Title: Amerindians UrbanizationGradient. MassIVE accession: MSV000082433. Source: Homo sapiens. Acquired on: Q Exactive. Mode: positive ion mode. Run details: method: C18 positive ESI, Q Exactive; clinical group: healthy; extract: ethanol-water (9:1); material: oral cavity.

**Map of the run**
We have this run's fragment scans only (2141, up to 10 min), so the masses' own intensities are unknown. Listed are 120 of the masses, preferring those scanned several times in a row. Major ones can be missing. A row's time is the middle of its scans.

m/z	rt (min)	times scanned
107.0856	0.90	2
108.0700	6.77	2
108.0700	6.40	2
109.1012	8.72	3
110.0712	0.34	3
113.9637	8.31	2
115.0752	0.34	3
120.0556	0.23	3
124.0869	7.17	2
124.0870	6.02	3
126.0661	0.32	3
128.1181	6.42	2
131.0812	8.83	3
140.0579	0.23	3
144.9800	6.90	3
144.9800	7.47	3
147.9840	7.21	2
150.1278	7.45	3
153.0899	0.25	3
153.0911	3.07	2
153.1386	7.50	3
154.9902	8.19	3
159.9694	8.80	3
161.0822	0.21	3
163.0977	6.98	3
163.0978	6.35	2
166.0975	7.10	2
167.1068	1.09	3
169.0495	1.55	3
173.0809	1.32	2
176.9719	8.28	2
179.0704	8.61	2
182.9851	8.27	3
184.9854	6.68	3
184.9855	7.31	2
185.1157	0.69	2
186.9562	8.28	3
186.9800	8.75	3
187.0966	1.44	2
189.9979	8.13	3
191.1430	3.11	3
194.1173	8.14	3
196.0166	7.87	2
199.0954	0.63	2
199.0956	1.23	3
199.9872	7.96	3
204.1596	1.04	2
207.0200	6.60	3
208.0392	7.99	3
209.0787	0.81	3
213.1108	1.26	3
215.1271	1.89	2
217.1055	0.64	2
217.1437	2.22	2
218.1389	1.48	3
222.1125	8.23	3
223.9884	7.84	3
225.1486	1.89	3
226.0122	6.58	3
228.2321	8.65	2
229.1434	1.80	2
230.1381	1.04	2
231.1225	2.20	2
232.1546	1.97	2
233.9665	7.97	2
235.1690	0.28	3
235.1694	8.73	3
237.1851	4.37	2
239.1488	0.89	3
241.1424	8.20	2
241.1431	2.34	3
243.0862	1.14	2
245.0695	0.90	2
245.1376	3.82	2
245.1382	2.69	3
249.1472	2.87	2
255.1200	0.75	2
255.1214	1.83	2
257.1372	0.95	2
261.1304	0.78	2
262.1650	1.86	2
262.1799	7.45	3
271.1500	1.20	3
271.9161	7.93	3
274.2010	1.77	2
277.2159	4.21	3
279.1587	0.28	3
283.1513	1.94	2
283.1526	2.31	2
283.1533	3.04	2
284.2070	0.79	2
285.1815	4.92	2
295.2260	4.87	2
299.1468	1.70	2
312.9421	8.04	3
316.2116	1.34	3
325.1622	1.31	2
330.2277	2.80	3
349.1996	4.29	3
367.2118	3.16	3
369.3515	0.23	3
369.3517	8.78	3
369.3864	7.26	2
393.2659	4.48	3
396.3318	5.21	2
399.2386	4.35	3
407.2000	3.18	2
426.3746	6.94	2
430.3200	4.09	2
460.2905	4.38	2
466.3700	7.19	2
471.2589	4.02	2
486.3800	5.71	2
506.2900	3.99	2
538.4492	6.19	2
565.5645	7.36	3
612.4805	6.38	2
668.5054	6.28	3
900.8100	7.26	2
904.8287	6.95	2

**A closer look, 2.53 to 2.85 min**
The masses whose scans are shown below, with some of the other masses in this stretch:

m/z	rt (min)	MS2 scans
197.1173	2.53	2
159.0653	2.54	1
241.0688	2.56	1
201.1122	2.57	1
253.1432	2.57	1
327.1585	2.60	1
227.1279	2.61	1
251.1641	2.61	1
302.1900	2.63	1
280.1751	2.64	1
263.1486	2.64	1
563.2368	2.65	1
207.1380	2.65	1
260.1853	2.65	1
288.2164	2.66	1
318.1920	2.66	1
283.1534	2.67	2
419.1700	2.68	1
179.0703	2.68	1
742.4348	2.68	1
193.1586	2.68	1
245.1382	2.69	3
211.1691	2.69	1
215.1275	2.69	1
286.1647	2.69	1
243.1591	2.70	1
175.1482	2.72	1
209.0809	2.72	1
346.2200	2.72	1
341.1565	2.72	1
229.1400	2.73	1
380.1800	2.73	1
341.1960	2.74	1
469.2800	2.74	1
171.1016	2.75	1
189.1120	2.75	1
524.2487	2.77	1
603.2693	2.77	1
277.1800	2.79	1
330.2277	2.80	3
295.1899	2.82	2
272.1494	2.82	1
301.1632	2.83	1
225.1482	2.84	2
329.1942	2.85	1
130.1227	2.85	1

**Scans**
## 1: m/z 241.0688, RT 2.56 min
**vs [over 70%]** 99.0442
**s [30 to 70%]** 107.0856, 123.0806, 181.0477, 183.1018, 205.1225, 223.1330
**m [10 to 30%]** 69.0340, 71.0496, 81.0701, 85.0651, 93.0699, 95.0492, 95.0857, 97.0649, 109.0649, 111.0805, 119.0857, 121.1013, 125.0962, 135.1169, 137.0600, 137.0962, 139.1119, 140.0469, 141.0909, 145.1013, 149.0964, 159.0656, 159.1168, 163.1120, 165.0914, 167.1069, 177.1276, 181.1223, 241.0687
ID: Ion C9H14NaO6+, likely [M+Na]+ of C9H14O6; structure open.
Assigned peaks:
- 69.0340 C4H5O+ loss of C5H9NaO5
- 71.0496 C4H7O+ loss of C5H7NaO5
- 81.0701 C6H9+ loss of C3H5NaO6
- 85.0651 C5H9O+ loss of C4H5NaO5
- 93.0699 C7H9+ loss of C2H5NaO6
- 95.0492 C6H7O+ loss of C3H7NaO5
- 95.0857 C7H11+ loss of C2H3NaO6
- 97.0649 C6H9O+ loss of C3H5NaO5
- 99.0442 C5H7O2+ loss of C4H7NaO4
- 109.0649 C7H9O+ loss of C2H5NaO5
- 111.0805 C7H11O+ loss of C2H3NaO5
- 137.0600 C8H9O2+
- 140.0469 C7H8O3+•
- 159.0656 C7H11O4+ loss of C2H3NaO2
- 181.0477 C7H10NaO4+ loss of C2H4O2
- 241.0687 precursor

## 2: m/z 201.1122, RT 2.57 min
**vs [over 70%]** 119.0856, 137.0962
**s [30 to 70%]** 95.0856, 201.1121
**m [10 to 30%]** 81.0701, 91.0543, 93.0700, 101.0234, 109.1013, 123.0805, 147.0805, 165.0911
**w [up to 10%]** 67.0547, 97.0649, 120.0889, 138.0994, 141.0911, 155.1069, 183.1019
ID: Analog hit: Azelaic acid | O=C(O)CCCCCCCC(=O)O | [M+H]+ | delta +12.0000 | +C. Likely C10H16O4, observed as [M+H]+. The formula is firmer than the structure.
Assigned peaks:
- 67.0547 C5H7+ loss of C5H10O4
- 81.0701 C6H9+ loss of C4H8O4
- 91.0543 C7H7+
- 93.0700 C7H9+ loss of C3H8O4
- 95.0856 C7H11+ loss of C3H6O4
- 97.0649 C6H9O+ loss of C4H8O3
- 109.1013 C8H13+ loss of C2H4O4
- 119.0856 C9H11+
- 137.0962 C9H13O+ loss of CH2O2 + H2O
- 147.0805 C10H11O+ loss of 3 H2O
- 155.1069 C9H15O2+ loss of CH2O2
- 165.0911 C10H13O2+ loss of 2 H2O
- 183.1019 C10H15O3+ loss of H2O
- 201.1121 precursor

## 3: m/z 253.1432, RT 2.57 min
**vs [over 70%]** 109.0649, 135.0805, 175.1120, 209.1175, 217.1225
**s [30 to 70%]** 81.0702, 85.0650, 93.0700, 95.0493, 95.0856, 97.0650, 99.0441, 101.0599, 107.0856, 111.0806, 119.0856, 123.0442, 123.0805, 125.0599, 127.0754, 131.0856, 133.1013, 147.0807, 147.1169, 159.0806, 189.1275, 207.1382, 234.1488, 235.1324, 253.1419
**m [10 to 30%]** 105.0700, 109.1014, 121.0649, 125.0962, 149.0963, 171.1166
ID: Best ion formula, uncertain: C14H21O4+.
Assigned peaks:
- 81.0702 C6H9+ loss of C8H12O4
- 85.0650 C5H9O+ loss of C9H12O3
- 93.0700 C7H9+ loss of C7H12O4
- 95.0493 C6H7O+ loss of C8H14O3
- 95.0856 C7H11+ loss of C7H10O4
- 97.0650 C6H9O+ loss of C8H12O3
- 99.0441 C5H7O2+ loss of C9H14O2
- 101.0599 C5H9O2+ loss of C9H12O2
- 105.0700 C8H9+ loss of C6H12O4
- 107.0856 C8H11+ loss of C6H10O4
- 109.0649 C7H9O+ loss of C7H12O3
- 109.1014 C8H13+ loss of C6H8O4
- 111.0806 C7H11O+ loss of C7H10O3
- 119.0856 C9H11+ loss of C5H10O4
- 121.0649 C8H9O+ loss of C6H12O3
- 123.0442 C7H7O2+ loss of C7H14O2
- 125.0599 C7H9O2+ loss of C7H12O2
- 127.0754 C7H11O2+ loss of C7H10O2
- 131.0856 C10H11+ loss of C4H10O4
- 147.0807 C10H11O+ loss of C4H10O3
- 147.1169 C11H15+ loss of C3H6O4
- 149.0963 C10H13O+ loss of C4H8O3
- 159.0806 C11H11O+
- 171.1166 C13H15+
- 175.1120 C12H15O+ loss of C2H6O3
- 189.1275 C13H17O+ loss of CH2O2 + H2O
- 207.1382 C13H19O2+ loss of CH2O2
- 209.1175 C12H17O3+ loss of C2H4O
- 217.1225 C14H17O2+ loss of 2 H2O
- 235.1324 C14H19O3+ loss of H2O
- 253.1419 precursor

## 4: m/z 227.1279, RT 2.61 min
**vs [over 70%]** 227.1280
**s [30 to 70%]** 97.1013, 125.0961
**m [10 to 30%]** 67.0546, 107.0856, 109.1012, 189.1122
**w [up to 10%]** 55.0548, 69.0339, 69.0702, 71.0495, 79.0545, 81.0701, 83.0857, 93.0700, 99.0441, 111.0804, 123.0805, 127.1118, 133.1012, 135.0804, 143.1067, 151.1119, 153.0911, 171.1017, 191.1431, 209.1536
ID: Ion formula C12H19O4+; adduct and structure open.
Assigned peaks:
- 55.0548 C4H7+ loss of C8H12O4
- 67.0546 C5H7+ loss of C7H12O4
- 69.0339 C4H5O+ loss of C8H14O3
- 69.0702 C5H9+ loss of C7H10O4
- 71.0495 C4H7O+ loss of C8H12O3
- 79.0545 C6H7+ loss of C6H12O4
- 81.0701 C6H9+ loss of C6H10O4
- 83.0857 C6H11+ loss of C6H8O4
- 93.0700 C7H9+ loss of C5H10O4
- 97.1013 C7H13+ loss of C5H6O4
- 99.0441 C5H7O2+ loss of C7H12O2
- 107.0856 C8H11+ loss of C4H8O4
- 109.1012 C8H13+ loss of C4H6O4
- 111.0804 C7H11O+ loss of C5H8O3
- 127.1118 C8H15O+ loss of C4H4O3
- 143.1067 C8H15O2+ loss of C4H4O2
- 151.1119 C10H15O+ loss of C2H4O3
- 153.0911 C9H13O2+ loss of C3H6O2
- 171.1017 C9H15O3+ loss of C3H4O
- 189.1122 C9H17O4+ loss of C3H2
- 227.1280 precursor

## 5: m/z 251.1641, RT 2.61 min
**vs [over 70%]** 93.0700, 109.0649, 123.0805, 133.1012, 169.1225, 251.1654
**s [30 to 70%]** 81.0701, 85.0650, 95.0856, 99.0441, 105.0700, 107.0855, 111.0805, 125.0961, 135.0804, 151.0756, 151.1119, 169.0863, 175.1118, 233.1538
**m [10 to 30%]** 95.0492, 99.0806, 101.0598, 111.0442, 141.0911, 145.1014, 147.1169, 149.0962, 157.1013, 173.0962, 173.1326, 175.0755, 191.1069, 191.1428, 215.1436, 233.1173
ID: Ion formula C15H23O3+; adduct and structure open.
Assigned peaks:
- 81.0701 C6H9+ loss of C9H14O3
- 85.0650 C5H9O+ loss of C10H14O2
- 93.0700 C7H9+ loss of C8H14O3
- 95.0492 C6H7O+ loss of C9H16O2
- 95.0856 C7H11+ loss of C8H12O3
- 99.0441 C5H7O2+ loss of C10H16O
- 99.0806 C6H11O+ loss of C9H12O2
- 101.0598 C5H9O2+ loss of C10H14O
- 105.0700 C8H9+ loss of C7H14O3
- 107.0855 C8H11+ loss of C7H12O3
- 109.0649 C7H9O+ loss of C8H14O2
- 111.0442 C6H7O2+ loss of C9H16O
- 111.0805 C7H11O+ loss of C8H12O2
- 141.0911 C8H13O2+ loss of C7H10O
- 145.1014 C11H13+ loss of C4H10O3
- 147.1169 C11H15+ loss of C4H8O3
- 149.0962 C10H13O+ loss of C5H10O2
- 151.0756 C9H11O2+ loss of C6H12O
- 151.1119 C10H15O+ loss of C5H8O2
- 157.1013 C12H13+
- 169.0863 C9H13O3+ loss of C6H10
- 169.1225 C10H17O2+ loss of C5H6O
- 173.0962 C12H13O+
- 173.1326 C13H17+ loss of C2H6O3
- 175.1118 C12H15O+ loss of C3H8O2
- 191.1069 C12H15O2+ loss of C3H8O
- 191.1428 C13H19O+ loss of C2H4O2
- 215.1436 C15H19O+ loss of 2 H2O
- 233.1538 C15H21O2+ loss of H2O
- 251.1654 precursor

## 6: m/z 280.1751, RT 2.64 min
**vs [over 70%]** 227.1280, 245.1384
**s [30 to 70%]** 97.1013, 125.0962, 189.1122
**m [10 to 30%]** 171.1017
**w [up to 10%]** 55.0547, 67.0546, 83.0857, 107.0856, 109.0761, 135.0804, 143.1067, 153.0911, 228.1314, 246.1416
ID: Ion C12H26NO6+, likely [M+NH4]+ of C12H22O6; structure open.
Assigned peaks:
- 55.0547 C4H7+
- 67.0546 C5H7+
- 83.0857 C6H11+ loss of C6H15NO6
- 97.1013 C7H13+ loss of C5H13NO6
- 107.0856 C8H11+
- 143.1067 C8H15O2+ loss of C4H11NO4
- 153.0911 C9H13O2+
- 171.1017 C9H15O3+
- 189.1122 C9H17O4+ loss of C3H9NO2
- 227.1280 C12H19O4+ loss of 2 H2O + NH3
- 245.1384 C12H21O5+ loss of H2O + NH3

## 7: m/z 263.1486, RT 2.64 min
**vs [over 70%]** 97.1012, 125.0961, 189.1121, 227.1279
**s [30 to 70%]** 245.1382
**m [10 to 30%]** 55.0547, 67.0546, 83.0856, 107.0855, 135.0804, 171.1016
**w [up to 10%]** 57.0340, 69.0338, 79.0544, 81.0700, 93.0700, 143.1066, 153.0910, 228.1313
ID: Appears at about the same time as scan 6, and together they fit one molecule, C12H22O6, as [M+NH4]+ there and [M+H]+ here. [M+H]+ of C12H22O6. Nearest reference: MG 9:1;O2; the fit is partial. Only the carbons, unsaturation and extra oxygens of the chain are known.
Assigned peaks:
- 55.0547 C4H7+
- 57.0340 C3H5O+
- 67.0546 C5H7+ loss of C7H16O6
- 69.0338 C4H5O+ loss of C8H18O5
- 79.0544 C6H7+
- 81.0700 C6H9+ loss of C6H14O6
- 83.0856 C6H11+ loss of C6H12O6
- 93.0700 C7H9+
- 97.1012 C7H13+ loss of C5H10O6
- 107.0855 C8H11+
- 143.1066 C8H15O2+ loss of C4H8O4
- 153.0910 C9H13O2+
- 171.1016 C9H15O3+ loss of C3H8O3
- 189.1121 C9H17O4+ loss of C3H6O2
- 227.1279 C12H19O4+ loss of 2 H2O
- 245.1382 C12H21O5+ loss of H2O

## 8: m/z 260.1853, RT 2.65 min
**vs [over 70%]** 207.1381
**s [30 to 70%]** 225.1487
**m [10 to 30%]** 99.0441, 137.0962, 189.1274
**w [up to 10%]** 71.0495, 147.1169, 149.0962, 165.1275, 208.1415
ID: Level 3: related to the [M+NH4]+ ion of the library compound, CC(C)(O)C1CC=C(CCO)C(O)C1, with +C2H2O (+42.0106 Da). So [M+NH4]+ of C13H22O4. Treat the relationship as a lead only.
Assigned peaks:
- 137.0962 C9H13O+
- 147.1169 C11H15+
- 149.0962 C10H13O+
- 165.1275 C11H17O+
- 189.1274 C13H17O+
- 207.1381 C13H19O2+ loss of 2 H2O + NH3
- 225.1487 C13H21O3+ loss of H2O + NH3

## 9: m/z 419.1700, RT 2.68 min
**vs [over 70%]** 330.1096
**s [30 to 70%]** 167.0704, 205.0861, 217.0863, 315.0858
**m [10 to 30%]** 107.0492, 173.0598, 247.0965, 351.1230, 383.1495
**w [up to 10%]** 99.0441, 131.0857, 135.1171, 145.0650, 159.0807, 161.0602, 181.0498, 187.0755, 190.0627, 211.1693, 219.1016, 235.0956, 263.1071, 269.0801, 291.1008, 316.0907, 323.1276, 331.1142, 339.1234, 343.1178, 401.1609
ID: Tentative: syringaresinol (C22H26O8, [M+H]+), O1CC2C(c3cc(OC)c(O)c(OC)c3)OCC2C1c1cc(OC)c(O)c(OC)c1, or a close isomer.
Assigned peaks:
- 107.0492 C7H7O+
- 145.0650 C10H9O+
- 167.0704 C9H11O3+
- 173.0598 C11H9O2+
- 181.0498 C9H9O4+
- 187.0755 C12H11O2+
- 205.0861 C12H13O3+
- 217.0863 C13H13O3+
- 219.1016 C13H15O3+
- 235.0956 C13H15O4+ loss of C9H12O4
- 247.0965 C14H15O4+ loss of C8H12O4
- 291.1008 C19H15O3+
- 315.0858 C17H15O6+ loss of C5H12O2
- 330.1096 C18H18O6+•
- 343.1178 C19H19O6+ loss of C3H8O2
- 351.1230 C21H19O5+

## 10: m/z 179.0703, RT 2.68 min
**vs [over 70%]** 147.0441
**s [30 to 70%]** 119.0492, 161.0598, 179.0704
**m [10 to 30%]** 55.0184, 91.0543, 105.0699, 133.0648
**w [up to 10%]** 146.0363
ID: [M+H]+ of Coniferyl aldehyde (C10H10O3); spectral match. COc1cc(C=CC=O)ccc1O.
Assigned peaks:
- 55.0184 C3H3O+ loss of C7H8O2
- 91.0543 C7H7+ benzyl/tropylium
- 105.0699 C8H9+ loss of C2H2O3
- 119.0492 C8H7O+ loss of C2H4O2
- 133.0648 C9H9O+ loss of CH2O2
- 147.0441 C9H7O2+ coumaroyl acylium
- 161.0598 C10H9O2+ loss of H2O
- 179.0704 precursor

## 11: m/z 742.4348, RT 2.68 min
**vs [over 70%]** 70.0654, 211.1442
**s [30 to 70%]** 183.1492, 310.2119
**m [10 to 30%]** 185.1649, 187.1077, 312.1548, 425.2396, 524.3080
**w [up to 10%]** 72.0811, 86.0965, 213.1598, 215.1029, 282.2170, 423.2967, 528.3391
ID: Ion C34H60N7O11+, likely [M+H]+ of C34H59N7O11; structure open. Likely class: Carboxylic acids and derivatives.
Assigned peaks:
- 70.0654 C4H8N+
- 72.0811 C4H10N+
- 86.0965 C5H12N+
- 183.1492 C10H19N2O+
- 185.1649 C10H21N2O+
- 187.1077 C8H15N2O3+
- 211.1442 C11H19N2O2+
- 213.1598 C11H21N2O2+
- 282.2170 C15H28N3O2+
- 310.2119 C16H28N3O3+
- 312.1548 C14H22N3O5+

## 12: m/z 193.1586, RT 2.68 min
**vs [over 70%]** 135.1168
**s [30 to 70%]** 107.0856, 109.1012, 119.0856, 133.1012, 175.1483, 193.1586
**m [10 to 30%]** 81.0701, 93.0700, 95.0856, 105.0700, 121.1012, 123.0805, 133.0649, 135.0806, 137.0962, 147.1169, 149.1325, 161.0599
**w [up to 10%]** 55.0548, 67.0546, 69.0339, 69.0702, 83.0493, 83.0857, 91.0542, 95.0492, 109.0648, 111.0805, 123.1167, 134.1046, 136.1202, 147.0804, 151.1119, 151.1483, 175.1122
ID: Ion formula C13H21O+; adduct and structure open.
Assigned peaks:
- 55.0548 C4H7+ loss of C9H14O
- 67.0546 C5H7+ loss of C8H14O
- 69.0339 C4H5O+ loss of C9H16
- 69.0702 C5H9+ loss of C8H12O
- 81.0701 C6H9+ loss of C7H12O
- 83.0493 C5H7O+ loss of C8H14
- 83.0857 C6H11+ loss of C7H10O
- 91.0542 C7H7+ loss of C6H14O
- 93.0700 C7H9+ loss of C6H12O
- 95.0492 C6H7O+ loss of C7H14
- 95.0856 C7H11+ loss of C6H10O
- 105.0700 C8H9+ loss of C5H12O
- 107.0856 C8H11+ loss of C5H10O
- 109.0648 C7H9O+ loss of C6H12
- 109.1012 C8H13+ loss of C5H8O
- 111.0805 C7H11O+ loss of C6H10
- 119.0856 C9H11+ loss of C4H10O
- 123.1167 C9H15+ loss of C4H6O
- 135.1168 C10H15+ loss of C3H6O
- 137.0962 C9H13O+ loss of C4H8
- 147.1169 C11H15+ loss of C2H6O
- 149.1325 C11H17+ loss of C2H4O
- 151.1119 C10H15O+ loss of C3H6
- 151.1483 C11H19+ loss of C2H2O
- 175.1483 C13H19+ loss of H2O
- 193.1586 precursor

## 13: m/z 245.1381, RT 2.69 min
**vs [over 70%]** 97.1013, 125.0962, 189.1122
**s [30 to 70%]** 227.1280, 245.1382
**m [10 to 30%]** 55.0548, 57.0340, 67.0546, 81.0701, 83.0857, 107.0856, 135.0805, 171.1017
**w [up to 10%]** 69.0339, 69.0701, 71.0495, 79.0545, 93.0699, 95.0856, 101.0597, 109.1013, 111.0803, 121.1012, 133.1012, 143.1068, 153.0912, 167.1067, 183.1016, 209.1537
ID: Elutes with scan 7, and together they fit one molecule, C12H22O6, as [M+H]+ there and [M+H-H2O]+ here. So this ion is probably C12H21O5+.
Assigned peaks:
- 55.0548 C4H7+ loss of C8H14O5
- 57.0340 C3H5O+ loss of C9H16O4
- 67.0546 C5H7+ loss of C7H14O5
- 69.0339 C4H5O+ loss of C8H16O4
- 69.0701 C5H9+ loss of C7H12O5
- 71.0495 C4H7O+ loss of C8H14O4
- 79.0545 C6H7+ loss of C6H14O5
- 81.0701 C6H9+ loss of C6H12O5
- 83.0857 C6H11+ loss of C6H10O5
- 93.0699 C7H9+ loss of C5H12O5
- 97.1013 C7H13+ loss of C5H8O5
- 107.0856 C8H11+ loss of C4H10O5
- 109.1013 C8H13+ loss of C4H8O5
- 111.0803 C7H11O+ loss of C5H10O4
- 153.0912 C9H13O2+ loss of C3H8O3
- 171.1017 C9H15O3+ loss of C3H6O2
- 189.1122 C9H17O4+ loss of C3H4O
- 245.1382 precursor

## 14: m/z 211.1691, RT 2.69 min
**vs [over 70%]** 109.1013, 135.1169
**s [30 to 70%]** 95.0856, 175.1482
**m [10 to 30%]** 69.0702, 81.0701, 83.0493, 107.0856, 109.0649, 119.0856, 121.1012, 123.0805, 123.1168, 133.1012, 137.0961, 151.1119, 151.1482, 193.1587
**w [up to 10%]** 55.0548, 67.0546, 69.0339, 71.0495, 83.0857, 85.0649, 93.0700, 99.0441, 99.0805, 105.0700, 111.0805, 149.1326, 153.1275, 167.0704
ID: Ion C13H23O2+, likely [M+H]+ of C13H22O2; structure open.
Assigned peaks:
- 55.0548 C4H7+ loss of C9H16O2
- 67.0546 C5H7+ loss of C8H16O2
- 69.0339 C4H5O+ loss of C9H18O
- 69.0702 C5H9+ loss of C8H14O2
- 71.0495 C4H7O+ loss of C9H16O
- 81.0701 C6H9+ loss of C7H14O2
- 83.0493 C5H7O+ loss of C8H16O
- 83.0857 C6H11+ loss of C7H12O2
- 85.0649 C5H9O+ loss of C8H14O
- 93.0700 C7H9+ loss of C6H14O2
- 95.0856 C7H11+ loss of C6H12O2
- 99.0441 C5H7O2+ loss of C8H16
- 99.0805 C6H11O+ loss of C7H12O
- 105.0700 C8H9+
- 107.0856 C8H11+ loss of C5H12O2
- 109.0649 C7H9O+ loss of C6H14O
- 109.1013 C8H13+ loss of C5H10O2
- 111.0805 C7H11O+ loss of C6H12O
- 123.1168 C9H15+ loss of C4H8O2
- 135.1169 C10H15+ loss of C3H8O2
- 137.0961 C9H13O+ loss of C4H10O
- 149.1326 C11H17+ loss of C2H6O2
- 151.1119 C10H15O+ loss of C3H8O
- 151.1482 C11H19+ loss of C2H4O2
- 153.1275 C10H17O+ loss of C3H6O
- 175.1482 C13H19+ loss of 2 H2O
- 193.1587 C13H21O+ loss of H2O

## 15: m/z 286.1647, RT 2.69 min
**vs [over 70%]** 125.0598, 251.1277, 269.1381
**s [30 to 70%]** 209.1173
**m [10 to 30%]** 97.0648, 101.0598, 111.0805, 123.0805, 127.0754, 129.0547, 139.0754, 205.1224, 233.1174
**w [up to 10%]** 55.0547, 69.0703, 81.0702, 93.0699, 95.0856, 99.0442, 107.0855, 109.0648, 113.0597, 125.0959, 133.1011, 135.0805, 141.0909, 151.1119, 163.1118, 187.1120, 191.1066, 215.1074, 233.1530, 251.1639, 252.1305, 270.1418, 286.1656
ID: Ion C14H24NO5+, likely [M+NH4]+ of C14H20O5; structure open.
Assigned peaks:
- 55.0547 C4H7+
- 69.0703 C5H9+
- 81.0702 C6H9+
- 93.0699 C7H9+ loss of C7H15NO5
- 95.0856 C7H11+ loss of C7H13NO5
- 97.0648 C6H9O+ loss of C8H15NO4
- 99.0442 C5H7O2+ loss of C9H17NO3
- 101.0598 C5H9O2+ loss of C9H15NO3
- 107.0855 C8H11+ loss of C6H13NO5
- 109.0648 C7H9O+ loss of C7H15NO4
- 111.0805 C7H11O+ loss of C7H13NO4
- 113.0597 C6H9O2+ loss of C8H15NO3
- 125.0598 C7H9O2+ loss of C7H15NO3
- 127.0754 C7H11O2+ loss of C7H13NO3
- 129.0547 C6H9O3+ loss of C8H15NO2
- 139.0754 C8H11O2+ loss of C6H13NO3
- 141.0909 C8H13O2+ loss of C6H11NO3
- 151.1119 C10H15O+ loss of C4H9NO4
- 163.1118 C11H15O+ loss of C3H9NO4
- 187.1120 C13H15O+
- 191.1066 C12H15O2+
- 205.1224 C13H17O2+
- 209.1173 C12H17O3+ loss of C2H7NO2
- 215.1074 C14H15O2+
- 233.1174 C14H17O3+ loss of 2 H2O + NH3
- 251.1277 C14H19O4+ loss of H2O + NH3
- 269.1381 C14H21O5+ loss of NH3
- 286.1656 precursor
Possible structures for C14H20O5 [M+NH4]+ (probability):
- CC1(C2CCC(C3(C)CCC(=O)O3)O2)CCC(=O)O1 47%
- none of these 53%

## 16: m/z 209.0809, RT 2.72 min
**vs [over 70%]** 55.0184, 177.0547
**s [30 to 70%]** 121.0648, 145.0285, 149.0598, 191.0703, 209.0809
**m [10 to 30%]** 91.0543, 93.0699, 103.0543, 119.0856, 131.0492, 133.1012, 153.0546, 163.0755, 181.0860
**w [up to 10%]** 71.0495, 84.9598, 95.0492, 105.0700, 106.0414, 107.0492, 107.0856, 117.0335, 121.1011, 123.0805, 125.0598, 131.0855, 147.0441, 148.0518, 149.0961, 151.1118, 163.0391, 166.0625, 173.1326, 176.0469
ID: Formula C11H12O4, ion [M+H]+. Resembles Sinapaldehyde (COc1cc(C=CC=O)cc(OC)c1O) but not peak for peak; possibly an isomer.
Assigned peaks:
- 55.0184 C3H3O+ loss of C8H10O3
- 91.0543 C7H7+ loss of C4H6O4
- 93.0699 C7H9+ loss of C4H4O4
- 103.0543 C8H7+ loss of C3H6O4
- 107.0492 C7H7O+ loss of C4H6O3
- 117.0335 C8H5O+ loss of C3H8O3
- 121.0648 C8H9O+ loss of C3H4O3
- 131.0492 C9H7O+ loss of C2H6O3
- 145.0285 C9H5O2+
- 147.0441 C9H7O2+ loss of C2H6O2
- 149.0598 C9H9O2+ loss of C2H4O2
- 153.0546 C8H9O3+ loss of C3H4O
- 177.0547 C10H9O3+ loss of CH4O
- 191.0703 C11H11O3+ loss of H2O
- 209.0809 precursor

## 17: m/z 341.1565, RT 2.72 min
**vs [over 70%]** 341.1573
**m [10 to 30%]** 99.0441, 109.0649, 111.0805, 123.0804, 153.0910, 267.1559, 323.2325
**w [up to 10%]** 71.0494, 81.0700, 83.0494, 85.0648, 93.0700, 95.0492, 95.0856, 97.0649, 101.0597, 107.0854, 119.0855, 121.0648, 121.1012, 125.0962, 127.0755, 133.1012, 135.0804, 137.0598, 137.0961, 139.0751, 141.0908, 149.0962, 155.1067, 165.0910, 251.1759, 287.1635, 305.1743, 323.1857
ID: Ion C15H26NaO7+, likely [M+Na]+ of C15H26O7; structure open. This ion alone may not settle the call.
Assigned peaks:
- 71.0494 C4H7O+
- 81.0700 C6H9+
- 83.0494 C5H7O+
- 85.0648 C5H9O+
- 93.0700 C7H9+
- 95.0492 C6H7O+
- 95.0856 C7H11+
- 97.0649 C6H9O+
- 99.0441 C5H7O2+
- 101.0597 C5H9O2+
- 107.0854 C8H11+
- 109.0649 C7H9O+
- 111.0805 C7H11O+
- 119.0855 C9H11+
- 121.0648 C8H9O+
- 127.0755 C7H11O2+
- 137.0598 C8H9O2+
- 137.0961 C9H13O+
- 139.0751 C8H11O2+
- 141.0908 C8H13O2+
- 149.0962 C10H13O+
- 153.0910 C9H13O2+ loss of C6H13NaO5
- 155.1067 C9H15O2+ loss of C6H11NaO5
- 165.0910 C10H13O2+
- 267.1559 C13H24NaO4+ loss of C2H2O3
- 341.1573 precursor

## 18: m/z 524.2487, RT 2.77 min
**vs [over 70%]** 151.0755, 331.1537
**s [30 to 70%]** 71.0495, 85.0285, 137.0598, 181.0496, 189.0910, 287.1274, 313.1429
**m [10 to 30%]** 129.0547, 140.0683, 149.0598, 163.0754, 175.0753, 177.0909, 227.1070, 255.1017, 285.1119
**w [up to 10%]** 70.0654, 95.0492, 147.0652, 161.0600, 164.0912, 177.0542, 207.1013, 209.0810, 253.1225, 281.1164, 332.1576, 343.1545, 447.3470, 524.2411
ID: Ion formula C26H38NO10+; adduct and structure open.
Assigned peaks:
- 71.0495 C4H7O+
- 85.0285 C4H5O2+
- 95.0492 C6H7O+
- 129.0547 C6H9O3+
- 137.0598 C8H9O2+
- 147.0652 C6H11O4+
- 149.0598 C9H9O2+
- 151.0755 C9H11O2+
- 161.0600 C10H9O2+
- 163.0754 C10H11O2+
- 164.0912 C6H14NO4+
- 175.0753 C11H11O2+
- 177.0542 C10H9O3+
- 177.0909 C11H13O2+
- 181.0496 C9H9O4+
- 189.0910 C12H13O2+
- 207.1013 C12H15O3+
- 209.0810 C11H13O4+
- 227.1070 C15H15O2+
- 253.1225 C17H17O2+
- 255.1017 C16H15O3+
- 281.1164 C18H17O3+
- 285.1119 C17H17O4+
- 287.1274 C17H19O4+
- 313.1429 C19H21O4+
- 331.1537 C19H23O5+ loss of C7H15NO5
- 343.1545 C20H23O5+ loss of C6H15NO5

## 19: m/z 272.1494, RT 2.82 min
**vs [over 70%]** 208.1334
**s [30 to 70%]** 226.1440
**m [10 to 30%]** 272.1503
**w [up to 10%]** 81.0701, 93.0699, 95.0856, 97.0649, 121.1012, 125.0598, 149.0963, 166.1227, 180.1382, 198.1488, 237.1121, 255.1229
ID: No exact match. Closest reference: Sebacic acid, O=C(O)CCCCCCCCC(=O)O ([M+H-H2O]+ 185.1172), shifted by +87.0320 (+C3H5NO2). That gives C13H22NO5+. The scaffold is a hypothesis.
Assigned peaks:
- 81.0701 C6H9+ loss of C7H13NO5
- 93.0699 C7H9+ loss of C6H13NO5
- 95.0856 C7H11+ loss of C6H11NO5
- 97.0649 C6H9O+ loss of C7H13NO4
- 149.0963 C10H13O+ loss of C3H9NO4
- 198.1488 C11H20NO2+ loss of C2H2O3
- 208.1334 C12H18NO2+ loss of CH2O2 + H2O
- 226.1440 C12H20NO3+ loss of CH2O2
- 272.1503 precursor

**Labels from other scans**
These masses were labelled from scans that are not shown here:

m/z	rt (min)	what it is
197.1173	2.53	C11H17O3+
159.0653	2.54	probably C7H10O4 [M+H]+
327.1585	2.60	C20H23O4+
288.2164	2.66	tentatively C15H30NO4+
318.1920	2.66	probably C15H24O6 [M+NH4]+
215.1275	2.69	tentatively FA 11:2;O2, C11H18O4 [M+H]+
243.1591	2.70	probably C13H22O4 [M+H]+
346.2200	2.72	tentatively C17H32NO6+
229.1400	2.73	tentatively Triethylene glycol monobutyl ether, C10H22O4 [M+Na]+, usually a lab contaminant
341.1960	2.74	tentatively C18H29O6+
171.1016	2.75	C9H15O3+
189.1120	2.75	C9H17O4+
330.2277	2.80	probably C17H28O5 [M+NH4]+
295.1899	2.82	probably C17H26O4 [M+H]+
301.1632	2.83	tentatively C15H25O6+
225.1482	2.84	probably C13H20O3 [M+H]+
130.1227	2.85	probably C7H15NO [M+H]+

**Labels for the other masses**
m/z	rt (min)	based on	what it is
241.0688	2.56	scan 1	probably C9H14O6 [M+Na]+
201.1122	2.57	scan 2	probably C10H16O4 [M+H]+
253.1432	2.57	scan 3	tentatively C14H21O4+
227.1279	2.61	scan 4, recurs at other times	C12H19O4+ (perhaps background, or a peak's tail)
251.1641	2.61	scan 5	C15H23O3+
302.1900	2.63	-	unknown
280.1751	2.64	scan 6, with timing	probably [M+NH4]+ of the molecule that gives 263.1486 (tentatively MG 9:1;O2 or an isomer)
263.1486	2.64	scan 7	tentatively MG 9:1;O2 or an isomer, C12H22O6 [M+H]+
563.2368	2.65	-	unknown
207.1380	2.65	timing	probably [M+H-2H2O]+ of the molecule that gives 260.1853 (C13H22O4)
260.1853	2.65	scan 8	probably C13H22O4 [M+NH4]+
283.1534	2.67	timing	probably [M+H-H2O]+ of the molecule that gives 318.1920 (C15H24O6)
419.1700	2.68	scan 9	tentatively syringaresinol or an isomer, C22H26O8 [M+H]+
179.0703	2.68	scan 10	putatively Coniferyl aldehyde, C10H10O3 [M+H]+
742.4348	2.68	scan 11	probably C34H59N7O11 [M+H]+
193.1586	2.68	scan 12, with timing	probably [M+H-H2O]+ of the molecule that gives 211.1691 (C13H22O2)
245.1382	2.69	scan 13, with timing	probably [M+H-H2O]+ of the molecule that gives 263.1486 (tentatively MG 9:1;O2 or an isomer)
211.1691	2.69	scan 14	probably C13H22O2 [M+H]+
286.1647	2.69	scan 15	probably C14H20O5 [M+NH4]+
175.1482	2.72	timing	probably [M+H-2H2O]+ of the molecule that gives 211.1691 (C13H22O2)
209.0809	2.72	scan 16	tentatively Sinapaldehyde or an isomer, C11H12O4 [M+H]+
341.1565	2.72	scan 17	probably C15H26O7 [M+Na]+
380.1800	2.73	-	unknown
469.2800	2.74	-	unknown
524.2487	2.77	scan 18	C26H38NO10+
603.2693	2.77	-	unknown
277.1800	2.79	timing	probably [M+H-H2O]+ of the molecule that gives 295.1899 (C17H26O4)
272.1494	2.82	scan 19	C13H22NO5+
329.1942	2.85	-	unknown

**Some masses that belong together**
- At 2.64 min, 3 masses probably come from one molecule, tentatively MG 9:1;O2 or an isomer (C12H22O6): 263.1486 [M+H]+, 280.1751 [M+NH4]+ and 245.1382 [M+H-H2O]+.
- At 2.65 min, 2 masses probably come from one molecule, C13H22O4: 260.1853 [M+NH4]+ and 207.1380 [M+H-2H2O]+.
- At 2.66 min, 2 masses probably come from one molecule, C15H24O6: 318.1920 [M+NH4]+ and 283.1534 [M+H-H2O]+.
- At 2.69 min, 3 masses probably come from one molecule, C13H22O2: 211.1691 [M+H]+, 193.1586 [M+H-H2O]+ and 175.1482 [M+H-2H2O]+.
- At 2.82 min, 2 masses probably come from one molecule, C17H26O4: 295.1899 [M+H]+ and 277.1800 [M+H-H2O]+.